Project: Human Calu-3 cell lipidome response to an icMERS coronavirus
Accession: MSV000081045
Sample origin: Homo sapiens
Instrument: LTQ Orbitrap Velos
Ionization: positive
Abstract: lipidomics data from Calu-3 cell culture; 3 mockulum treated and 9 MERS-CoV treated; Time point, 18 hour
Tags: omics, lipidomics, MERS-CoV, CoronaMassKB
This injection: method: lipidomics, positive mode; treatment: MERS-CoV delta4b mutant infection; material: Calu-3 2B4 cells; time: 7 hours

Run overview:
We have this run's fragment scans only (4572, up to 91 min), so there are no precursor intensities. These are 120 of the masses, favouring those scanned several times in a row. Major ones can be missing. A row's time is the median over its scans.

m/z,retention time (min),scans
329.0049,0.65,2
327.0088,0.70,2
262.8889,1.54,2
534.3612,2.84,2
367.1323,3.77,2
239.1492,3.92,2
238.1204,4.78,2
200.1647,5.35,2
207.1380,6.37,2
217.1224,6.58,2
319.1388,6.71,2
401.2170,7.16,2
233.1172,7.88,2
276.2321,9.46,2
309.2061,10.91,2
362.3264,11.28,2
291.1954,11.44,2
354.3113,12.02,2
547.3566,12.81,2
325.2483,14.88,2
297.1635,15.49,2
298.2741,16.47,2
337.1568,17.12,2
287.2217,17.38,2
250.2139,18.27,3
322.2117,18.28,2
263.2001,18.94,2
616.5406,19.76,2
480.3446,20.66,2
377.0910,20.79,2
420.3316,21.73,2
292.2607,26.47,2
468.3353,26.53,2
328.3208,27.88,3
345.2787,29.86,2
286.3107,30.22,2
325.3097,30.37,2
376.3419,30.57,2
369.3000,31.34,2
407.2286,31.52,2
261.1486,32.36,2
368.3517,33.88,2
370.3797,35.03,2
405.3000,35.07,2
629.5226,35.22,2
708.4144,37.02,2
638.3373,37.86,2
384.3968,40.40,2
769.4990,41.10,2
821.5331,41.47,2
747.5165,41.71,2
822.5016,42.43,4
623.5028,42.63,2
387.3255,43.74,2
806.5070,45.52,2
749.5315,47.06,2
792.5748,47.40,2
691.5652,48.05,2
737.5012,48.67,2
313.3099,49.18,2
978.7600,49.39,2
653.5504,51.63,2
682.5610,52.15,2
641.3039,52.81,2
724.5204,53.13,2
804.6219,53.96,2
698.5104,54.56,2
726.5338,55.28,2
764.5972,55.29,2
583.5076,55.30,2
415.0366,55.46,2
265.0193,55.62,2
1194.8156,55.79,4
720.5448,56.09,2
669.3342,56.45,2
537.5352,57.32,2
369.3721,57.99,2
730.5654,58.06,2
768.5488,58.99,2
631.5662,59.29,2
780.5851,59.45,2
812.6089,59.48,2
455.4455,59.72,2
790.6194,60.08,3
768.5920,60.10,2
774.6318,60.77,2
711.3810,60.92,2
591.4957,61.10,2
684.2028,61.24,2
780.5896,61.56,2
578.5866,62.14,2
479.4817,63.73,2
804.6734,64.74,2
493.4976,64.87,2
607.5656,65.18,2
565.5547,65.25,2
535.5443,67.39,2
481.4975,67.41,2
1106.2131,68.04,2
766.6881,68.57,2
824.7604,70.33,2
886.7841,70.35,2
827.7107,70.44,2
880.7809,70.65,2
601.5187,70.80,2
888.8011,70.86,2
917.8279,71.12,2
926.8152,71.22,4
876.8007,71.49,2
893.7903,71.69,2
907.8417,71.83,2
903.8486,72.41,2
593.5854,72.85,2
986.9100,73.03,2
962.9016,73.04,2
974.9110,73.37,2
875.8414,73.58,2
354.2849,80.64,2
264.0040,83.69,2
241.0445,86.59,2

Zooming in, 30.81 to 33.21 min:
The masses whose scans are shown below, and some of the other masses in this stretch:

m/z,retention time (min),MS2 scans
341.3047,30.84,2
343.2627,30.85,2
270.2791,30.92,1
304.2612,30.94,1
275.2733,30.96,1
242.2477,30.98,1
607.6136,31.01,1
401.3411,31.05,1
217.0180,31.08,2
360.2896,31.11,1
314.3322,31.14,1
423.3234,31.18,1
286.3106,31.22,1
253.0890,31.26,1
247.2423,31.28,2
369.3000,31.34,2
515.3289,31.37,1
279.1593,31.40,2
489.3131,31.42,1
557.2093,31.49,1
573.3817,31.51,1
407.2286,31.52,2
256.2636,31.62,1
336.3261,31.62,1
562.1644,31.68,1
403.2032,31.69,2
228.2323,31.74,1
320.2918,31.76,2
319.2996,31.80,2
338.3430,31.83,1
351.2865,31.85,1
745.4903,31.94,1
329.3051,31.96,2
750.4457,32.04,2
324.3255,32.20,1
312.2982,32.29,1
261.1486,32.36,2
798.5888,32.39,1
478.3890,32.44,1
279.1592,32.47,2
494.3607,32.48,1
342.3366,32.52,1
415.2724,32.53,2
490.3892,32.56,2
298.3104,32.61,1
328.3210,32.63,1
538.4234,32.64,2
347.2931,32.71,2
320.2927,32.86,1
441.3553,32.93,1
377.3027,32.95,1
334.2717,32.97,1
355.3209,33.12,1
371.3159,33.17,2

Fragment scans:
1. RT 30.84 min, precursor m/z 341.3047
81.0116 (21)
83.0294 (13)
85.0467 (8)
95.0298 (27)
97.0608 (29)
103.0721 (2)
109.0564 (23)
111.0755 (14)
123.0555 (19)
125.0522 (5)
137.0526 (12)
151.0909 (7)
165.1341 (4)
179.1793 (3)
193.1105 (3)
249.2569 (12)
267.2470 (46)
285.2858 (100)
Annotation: The ion is C21H41O3+. This scan alone may not settle the call. Some main peaks are unassigned, so the spectrum may be mixed.

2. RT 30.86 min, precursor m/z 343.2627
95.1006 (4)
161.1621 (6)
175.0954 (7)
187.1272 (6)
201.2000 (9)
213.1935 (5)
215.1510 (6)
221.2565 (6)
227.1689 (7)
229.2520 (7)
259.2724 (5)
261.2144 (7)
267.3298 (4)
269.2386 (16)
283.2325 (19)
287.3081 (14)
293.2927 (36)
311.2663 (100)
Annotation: The ion is C23H35O2+. This scan alone may not settle the call. Some main peaks are unassigned, so the spectrum may be mixed.

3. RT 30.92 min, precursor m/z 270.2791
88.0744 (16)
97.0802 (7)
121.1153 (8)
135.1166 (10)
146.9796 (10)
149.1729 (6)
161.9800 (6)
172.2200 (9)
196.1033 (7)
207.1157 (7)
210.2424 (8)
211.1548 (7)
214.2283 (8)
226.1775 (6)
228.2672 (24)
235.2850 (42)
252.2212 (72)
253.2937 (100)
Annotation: Ion formula probably C17H36NO+. This scan alone may not settle the call.

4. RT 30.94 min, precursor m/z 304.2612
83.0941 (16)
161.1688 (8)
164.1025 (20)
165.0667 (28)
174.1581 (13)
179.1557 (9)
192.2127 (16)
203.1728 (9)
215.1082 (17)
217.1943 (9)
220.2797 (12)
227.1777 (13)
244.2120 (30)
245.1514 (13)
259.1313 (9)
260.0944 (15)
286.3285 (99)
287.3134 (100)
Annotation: Ion formula probably C18H35NNaO+. Another ion of the same compound would help confirm this.

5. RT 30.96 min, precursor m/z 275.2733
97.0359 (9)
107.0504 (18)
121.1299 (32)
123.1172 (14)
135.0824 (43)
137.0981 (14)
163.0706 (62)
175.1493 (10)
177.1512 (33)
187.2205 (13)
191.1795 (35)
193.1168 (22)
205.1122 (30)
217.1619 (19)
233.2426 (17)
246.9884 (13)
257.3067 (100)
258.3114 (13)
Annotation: The ion is C20H35+. This scan alone may not settle the call. Some main peaks are unassigned, so the spectrum may be mixed.

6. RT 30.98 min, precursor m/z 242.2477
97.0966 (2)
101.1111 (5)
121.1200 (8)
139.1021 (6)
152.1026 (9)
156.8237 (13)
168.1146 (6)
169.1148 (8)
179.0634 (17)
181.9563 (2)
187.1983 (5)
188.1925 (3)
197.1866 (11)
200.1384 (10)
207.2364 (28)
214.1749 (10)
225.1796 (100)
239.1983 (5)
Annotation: Ion formula probably C15H32NO+. This scan alone may not settle the call. Some main peaks are unassigned, so the spectrum may be mixed.

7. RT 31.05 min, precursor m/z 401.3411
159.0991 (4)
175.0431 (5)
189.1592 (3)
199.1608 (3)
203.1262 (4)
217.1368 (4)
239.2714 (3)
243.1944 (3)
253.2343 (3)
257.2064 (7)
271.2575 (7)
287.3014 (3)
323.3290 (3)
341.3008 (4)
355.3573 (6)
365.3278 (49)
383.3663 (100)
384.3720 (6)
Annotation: Ion formula probably C27H45O2+. This scan alone may not settle the call. Some main peaks are unassigned, so the spectrum may be mixed.

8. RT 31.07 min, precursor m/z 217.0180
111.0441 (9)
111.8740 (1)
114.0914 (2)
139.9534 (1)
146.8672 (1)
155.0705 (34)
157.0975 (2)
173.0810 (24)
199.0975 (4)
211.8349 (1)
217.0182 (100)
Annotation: By mass alone: 111.0441 C6H7O2+.

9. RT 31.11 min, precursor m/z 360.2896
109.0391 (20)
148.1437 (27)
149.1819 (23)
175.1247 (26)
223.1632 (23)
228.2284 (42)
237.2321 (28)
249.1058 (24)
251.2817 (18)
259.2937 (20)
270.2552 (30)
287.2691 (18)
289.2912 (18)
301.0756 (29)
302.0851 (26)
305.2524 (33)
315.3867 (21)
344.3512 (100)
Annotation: The ion is C23H38NO2+. This scan alone may not settle the call. Some main peaks are unassigned, so the spectrum may be mixed.

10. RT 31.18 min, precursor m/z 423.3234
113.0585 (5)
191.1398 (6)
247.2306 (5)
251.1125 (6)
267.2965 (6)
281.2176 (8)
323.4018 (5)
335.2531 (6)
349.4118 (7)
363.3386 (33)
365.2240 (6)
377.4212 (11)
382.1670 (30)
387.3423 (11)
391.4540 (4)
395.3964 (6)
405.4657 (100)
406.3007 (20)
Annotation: The ion is C27H44NaO2+. Another ion of the same compound would help confirm this. Some main peaks are unassigned, so the spectrum may be mixed.

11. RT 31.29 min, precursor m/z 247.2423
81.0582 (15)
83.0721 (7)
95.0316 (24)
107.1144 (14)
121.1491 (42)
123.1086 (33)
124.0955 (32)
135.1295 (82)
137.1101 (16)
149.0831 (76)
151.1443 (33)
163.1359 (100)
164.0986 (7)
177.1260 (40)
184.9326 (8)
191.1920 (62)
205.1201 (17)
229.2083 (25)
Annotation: The ion is C18H31+. This scan alone may not settle the call. Some main peaks are unassigned, so the spectrum may be mixed.

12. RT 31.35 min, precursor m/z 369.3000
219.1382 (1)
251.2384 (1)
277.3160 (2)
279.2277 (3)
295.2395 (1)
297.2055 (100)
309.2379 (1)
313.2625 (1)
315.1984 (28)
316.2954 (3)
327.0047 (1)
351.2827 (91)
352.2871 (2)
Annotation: Ion formula probably C22H41O4+. This scan alone may not settle the call. Some main peaks are unassigned, so the spectrum may be mixed.

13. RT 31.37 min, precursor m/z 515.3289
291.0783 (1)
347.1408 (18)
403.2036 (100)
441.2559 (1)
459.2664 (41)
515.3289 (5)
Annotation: Mass differences fit C4H8 to 459.2664. C31H48O4P+; most likely C31H47O4P as [M+H]+. No structure assigned. Estimated probability 0.85.

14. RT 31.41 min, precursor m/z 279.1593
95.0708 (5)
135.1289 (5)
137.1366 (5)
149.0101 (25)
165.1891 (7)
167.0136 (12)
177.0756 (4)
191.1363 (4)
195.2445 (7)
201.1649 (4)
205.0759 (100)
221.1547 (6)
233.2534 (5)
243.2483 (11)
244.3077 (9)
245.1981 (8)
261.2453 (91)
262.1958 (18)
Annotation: The ion is C16H23O4+. This scan alone may not settle the call. Some main peaks are unassigned, so the spectrum may be mixed.

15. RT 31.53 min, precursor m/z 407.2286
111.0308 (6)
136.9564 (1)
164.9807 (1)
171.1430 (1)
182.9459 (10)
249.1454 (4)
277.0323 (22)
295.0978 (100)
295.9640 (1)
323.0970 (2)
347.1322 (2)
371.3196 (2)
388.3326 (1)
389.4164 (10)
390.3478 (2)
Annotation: The ion is C20H39O4S2+. This scan alone may not settle the call. Some main peaks are unassigned, so the spectrum may be mixed.

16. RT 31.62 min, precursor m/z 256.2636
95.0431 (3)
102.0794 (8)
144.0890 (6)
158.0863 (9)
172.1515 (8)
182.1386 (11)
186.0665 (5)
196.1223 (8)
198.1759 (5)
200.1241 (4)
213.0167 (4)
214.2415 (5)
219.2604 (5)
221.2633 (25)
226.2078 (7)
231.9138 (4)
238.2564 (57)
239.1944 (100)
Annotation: Ion formula probably C16H34NO+. This scan alone may not settle the call.

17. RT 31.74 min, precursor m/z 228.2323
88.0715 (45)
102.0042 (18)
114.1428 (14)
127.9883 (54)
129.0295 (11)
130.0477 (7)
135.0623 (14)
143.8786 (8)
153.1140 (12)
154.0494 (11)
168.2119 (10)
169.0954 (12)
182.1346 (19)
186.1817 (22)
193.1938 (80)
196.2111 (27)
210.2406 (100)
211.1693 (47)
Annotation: Ion formula probably C14H30NO+. The call may need more than this one scan. Some main peaks are unassigned, so the spectrum may be mixed.

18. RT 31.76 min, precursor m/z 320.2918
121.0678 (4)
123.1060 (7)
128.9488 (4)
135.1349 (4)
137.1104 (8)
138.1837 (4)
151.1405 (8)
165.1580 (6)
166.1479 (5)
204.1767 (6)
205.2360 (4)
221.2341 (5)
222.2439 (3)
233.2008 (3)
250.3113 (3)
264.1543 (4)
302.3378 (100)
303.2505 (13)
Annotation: Ion formula probably C19H39NNaO+. Another ion of the same compound would help confirm this. Some main peaks are unassigned, so the spectrum may be mixed.

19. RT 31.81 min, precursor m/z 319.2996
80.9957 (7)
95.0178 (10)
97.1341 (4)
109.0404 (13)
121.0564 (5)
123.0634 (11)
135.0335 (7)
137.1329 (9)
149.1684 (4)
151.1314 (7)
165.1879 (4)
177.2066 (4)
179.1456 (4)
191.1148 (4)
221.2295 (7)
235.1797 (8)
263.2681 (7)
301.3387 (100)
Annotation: The ion is C22H39O+. This scan alone may not settle the call. Some main peaks are unassigned, so the spectrum may be mixed.

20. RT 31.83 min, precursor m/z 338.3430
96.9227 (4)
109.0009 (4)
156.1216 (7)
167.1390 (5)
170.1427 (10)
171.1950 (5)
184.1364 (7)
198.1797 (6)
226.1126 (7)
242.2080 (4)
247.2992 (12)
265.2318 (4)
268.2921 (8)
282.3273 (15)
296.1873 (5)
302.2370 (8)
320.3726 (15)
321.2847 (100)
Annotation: Ion formula probably C22H44NO+. This scan alone may not settle the call.

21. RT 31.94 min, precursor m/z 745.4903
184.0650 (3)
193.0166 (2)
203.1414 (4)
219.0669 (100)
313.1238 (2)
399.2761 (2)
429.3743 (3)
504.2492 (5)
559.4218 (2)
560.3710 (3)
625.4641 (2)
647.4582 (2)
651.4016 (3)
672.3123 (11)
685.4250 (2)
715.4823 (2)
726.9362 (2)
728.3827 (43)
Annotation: C44H65N4O6+; most likely C44H61N3O6 as [M+NH4]+. No structure assigned. Another ion of the same compound would help confirm this. Estimated probability 0.73.

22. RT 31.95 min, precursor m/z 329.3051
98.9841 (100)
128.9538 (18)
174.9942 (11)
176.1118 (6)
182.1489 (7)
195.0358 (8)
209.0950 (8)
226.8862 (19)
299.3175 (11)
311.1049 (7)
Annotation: Ion formula probably C20H41O3+. This scan alone may not settle the call. Some main peaks are unassigned, so the spectrum may be mixed.

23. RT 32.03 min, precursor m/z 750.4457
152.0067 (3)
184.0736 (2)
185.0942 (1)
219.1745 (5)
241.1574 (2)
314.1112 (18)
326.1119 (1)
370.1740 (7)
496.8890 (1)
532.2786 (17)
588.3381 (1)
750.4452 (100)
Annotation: C44H61N3NaO6+; most likely C44H61N3O6 as [M+Na]+. No structure assigned. Estimated probability 0.86.
Candidates for C44H61N3O6 [M+Na]+, with the chance of each: CC(C)(C)c1cc(Cn2c(=O)n(Cc3cc(C(C)(C)C)c(O)c(C(C)(C)C)c3)c(=O)n(Cc3cc(C(C)(C)C)c(O)c(C(C)(C)C)c3)c2=O)ccc1O (0.24); CCCCc1cc(O)ccc1Cn1c(=O)n(Cc2cc(CCCC)c(O)c(CCCC)c2)c(=O)n(Cc2cc(CCCC)c(O)c(CCCC)c2)c1=O (0.03); other (0.73)

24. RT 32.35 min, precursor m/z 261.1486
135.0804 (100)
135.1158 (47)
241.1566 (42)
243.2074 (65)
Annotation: Ion formula probably C16H21O3+.

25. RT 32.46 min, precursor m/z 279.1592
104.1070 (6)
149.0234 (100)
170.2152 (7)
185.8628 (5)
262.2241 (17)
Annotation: C16H23O4+; most likely C16H22O4 as [M+H]+. No structure assigned. Estimated probability 0.77.
Candidates for C16H22O4 [M+H]+, with the chance of each: Diisobutyl phthalate, CC(C)COC(=O)c1ccccc1C(=O)OCC(C)C (0.27); Octyl hydrogen phthalate, CCCCCCCCOC(=O)c1ccccc1C(=O)O (0.06); Dibutyl phthalate, CCCCOC(=O)c1ccccc1C(=O)OCCCC (0.05); other (0.62)

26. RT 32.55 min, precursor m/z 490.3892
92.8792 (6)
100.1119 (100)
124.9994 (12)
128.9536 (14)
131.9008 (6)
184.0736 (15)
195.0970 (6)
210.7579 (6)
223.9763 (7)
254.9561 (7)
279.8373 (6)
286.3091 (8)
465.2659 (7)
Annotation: By mass alone: 100.1119 C6H14N+. Formula candidates: C30H52NO4+ 0.30.

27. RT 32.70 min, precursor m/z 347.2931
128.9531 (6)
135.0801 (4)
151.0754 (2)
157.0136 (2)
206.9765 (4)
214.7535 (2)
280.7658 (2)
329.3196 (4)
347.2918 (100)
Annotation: Ion formula probably C21H40NaO2+. Another ion of the same compound would help confirm this.

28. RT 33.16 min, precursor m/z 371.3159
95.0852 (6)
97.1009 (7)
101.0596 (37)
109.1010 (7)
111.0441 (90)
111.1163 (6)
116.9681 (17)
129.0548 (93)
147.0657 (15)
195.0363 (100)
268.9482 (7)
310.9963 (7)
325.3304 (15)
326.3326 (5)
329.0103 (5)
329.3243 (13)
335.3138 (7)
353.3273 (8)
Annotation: The ion is C22H43O4+. Estimated probability 0.98.

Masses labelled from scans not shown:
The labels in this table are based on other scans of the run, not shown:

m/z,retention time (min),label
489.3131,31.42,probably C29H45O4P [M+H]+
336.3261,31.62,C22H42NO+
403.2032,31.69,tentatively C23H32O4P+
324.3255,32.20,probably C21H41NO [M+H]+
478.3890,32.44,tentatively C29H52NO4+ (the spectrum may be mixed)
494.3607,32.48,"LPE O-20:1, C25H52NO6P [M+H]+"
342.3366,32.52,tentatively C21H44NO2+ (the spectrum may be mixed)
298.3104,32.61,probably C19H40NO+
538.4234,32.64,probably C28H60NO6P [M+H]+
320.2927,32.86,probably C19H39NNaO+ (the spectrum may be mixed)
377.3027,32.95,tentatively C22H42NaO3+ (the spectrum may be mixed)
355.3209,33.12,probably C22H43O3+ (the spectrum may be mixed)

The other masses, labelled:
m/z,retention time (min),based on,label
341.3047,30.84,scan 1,probably C21H41O3+ (the spectrum may be mixed)
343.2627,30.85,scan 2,probably C23H35O2+ (the spectrum may be mixed)
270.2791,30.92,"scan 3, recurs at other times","tentatively C17H36NO+ (perhaps background, or a peak's tail)"
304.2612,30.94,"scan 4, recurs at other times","tentatively C18H35NNaO+ (perhaps background, or a peak's tail)"
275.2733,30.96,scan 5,probably C20H35+ (the spectrum may be mixed)
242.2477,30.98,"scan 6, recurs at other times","tentatively C15H32NO+ (the spectrum may be mixed) (perhaps background, or a peak's tail)"
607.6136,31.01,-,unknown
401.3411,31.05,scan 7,tentatively C27H45O2+ (the spectrum may be mixed)
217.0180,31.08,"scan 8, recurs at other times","unknown (perhaps background, or a peak's tail)"
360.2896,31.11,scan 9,probably C23H38NO2+ (the spectrum may be mixed)
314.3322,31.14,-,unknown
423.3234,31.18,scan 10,probably C27H44NaO2+ (the spectrum may be mixed)
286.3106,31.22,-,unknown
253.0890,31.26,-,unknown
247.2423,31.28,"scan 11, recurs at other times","probably C18H31+ (the spectrum may be mixed) (perhaps background, or a peak's tail)"
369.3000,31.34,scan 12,tentatively C22H41O4+ (the spectrum may be mixed)
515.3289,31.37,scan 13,probably C31H47O4P [M+H]+
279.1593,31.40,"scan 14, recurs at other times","probably C16H23O4+ (the spectrum may be mixed) (perhaps background, or a peak's tail)"
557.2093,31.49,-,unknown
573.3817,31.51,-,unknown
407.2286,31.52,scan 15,probably C20H39O4S2+ (the spectrum may be mixed)
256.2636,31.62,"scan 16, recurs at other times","tentatively C16H34NO+ (perhaps background, or a peak's tail)"
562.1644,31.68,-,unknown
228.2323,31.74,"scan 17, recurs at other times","tentatively C14H30NO+ (the spectrum may be mixed) (perhaps background, or a peak's tail)"
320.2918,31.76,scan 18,tentatively C19H39NNaO+ (the spectrum may be mixed)
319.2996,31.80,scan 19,probably C22H39O+ (the spectrum may be mixed)
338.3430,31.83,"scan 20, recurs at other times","tentatively C22H44NO+ (perhaps background, or a peak's tail)"
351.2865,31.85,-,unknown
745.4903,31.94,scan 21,probably C44H61N3O6 [M+NH4]+
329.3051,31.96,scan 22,tentatively C20H41O3+ (the spectrum may be mixed)
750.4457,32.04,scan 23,probably C44H61N3O6 [M+Na]+
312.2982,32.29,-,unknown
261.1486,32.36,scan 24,tentatively C16H21O3+
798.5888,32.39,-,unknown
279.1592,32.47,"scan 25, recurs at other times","probably C16H22O4 [M+H]+ (perhaps background, or a peak's tail)"
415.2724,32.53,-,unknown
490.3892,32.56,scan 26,unknown
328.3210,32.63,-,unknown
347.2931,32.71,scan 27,tentatively C21H40NaO2+
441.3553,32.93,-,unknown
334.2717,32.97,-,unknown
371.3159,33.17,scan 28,C22H43O4+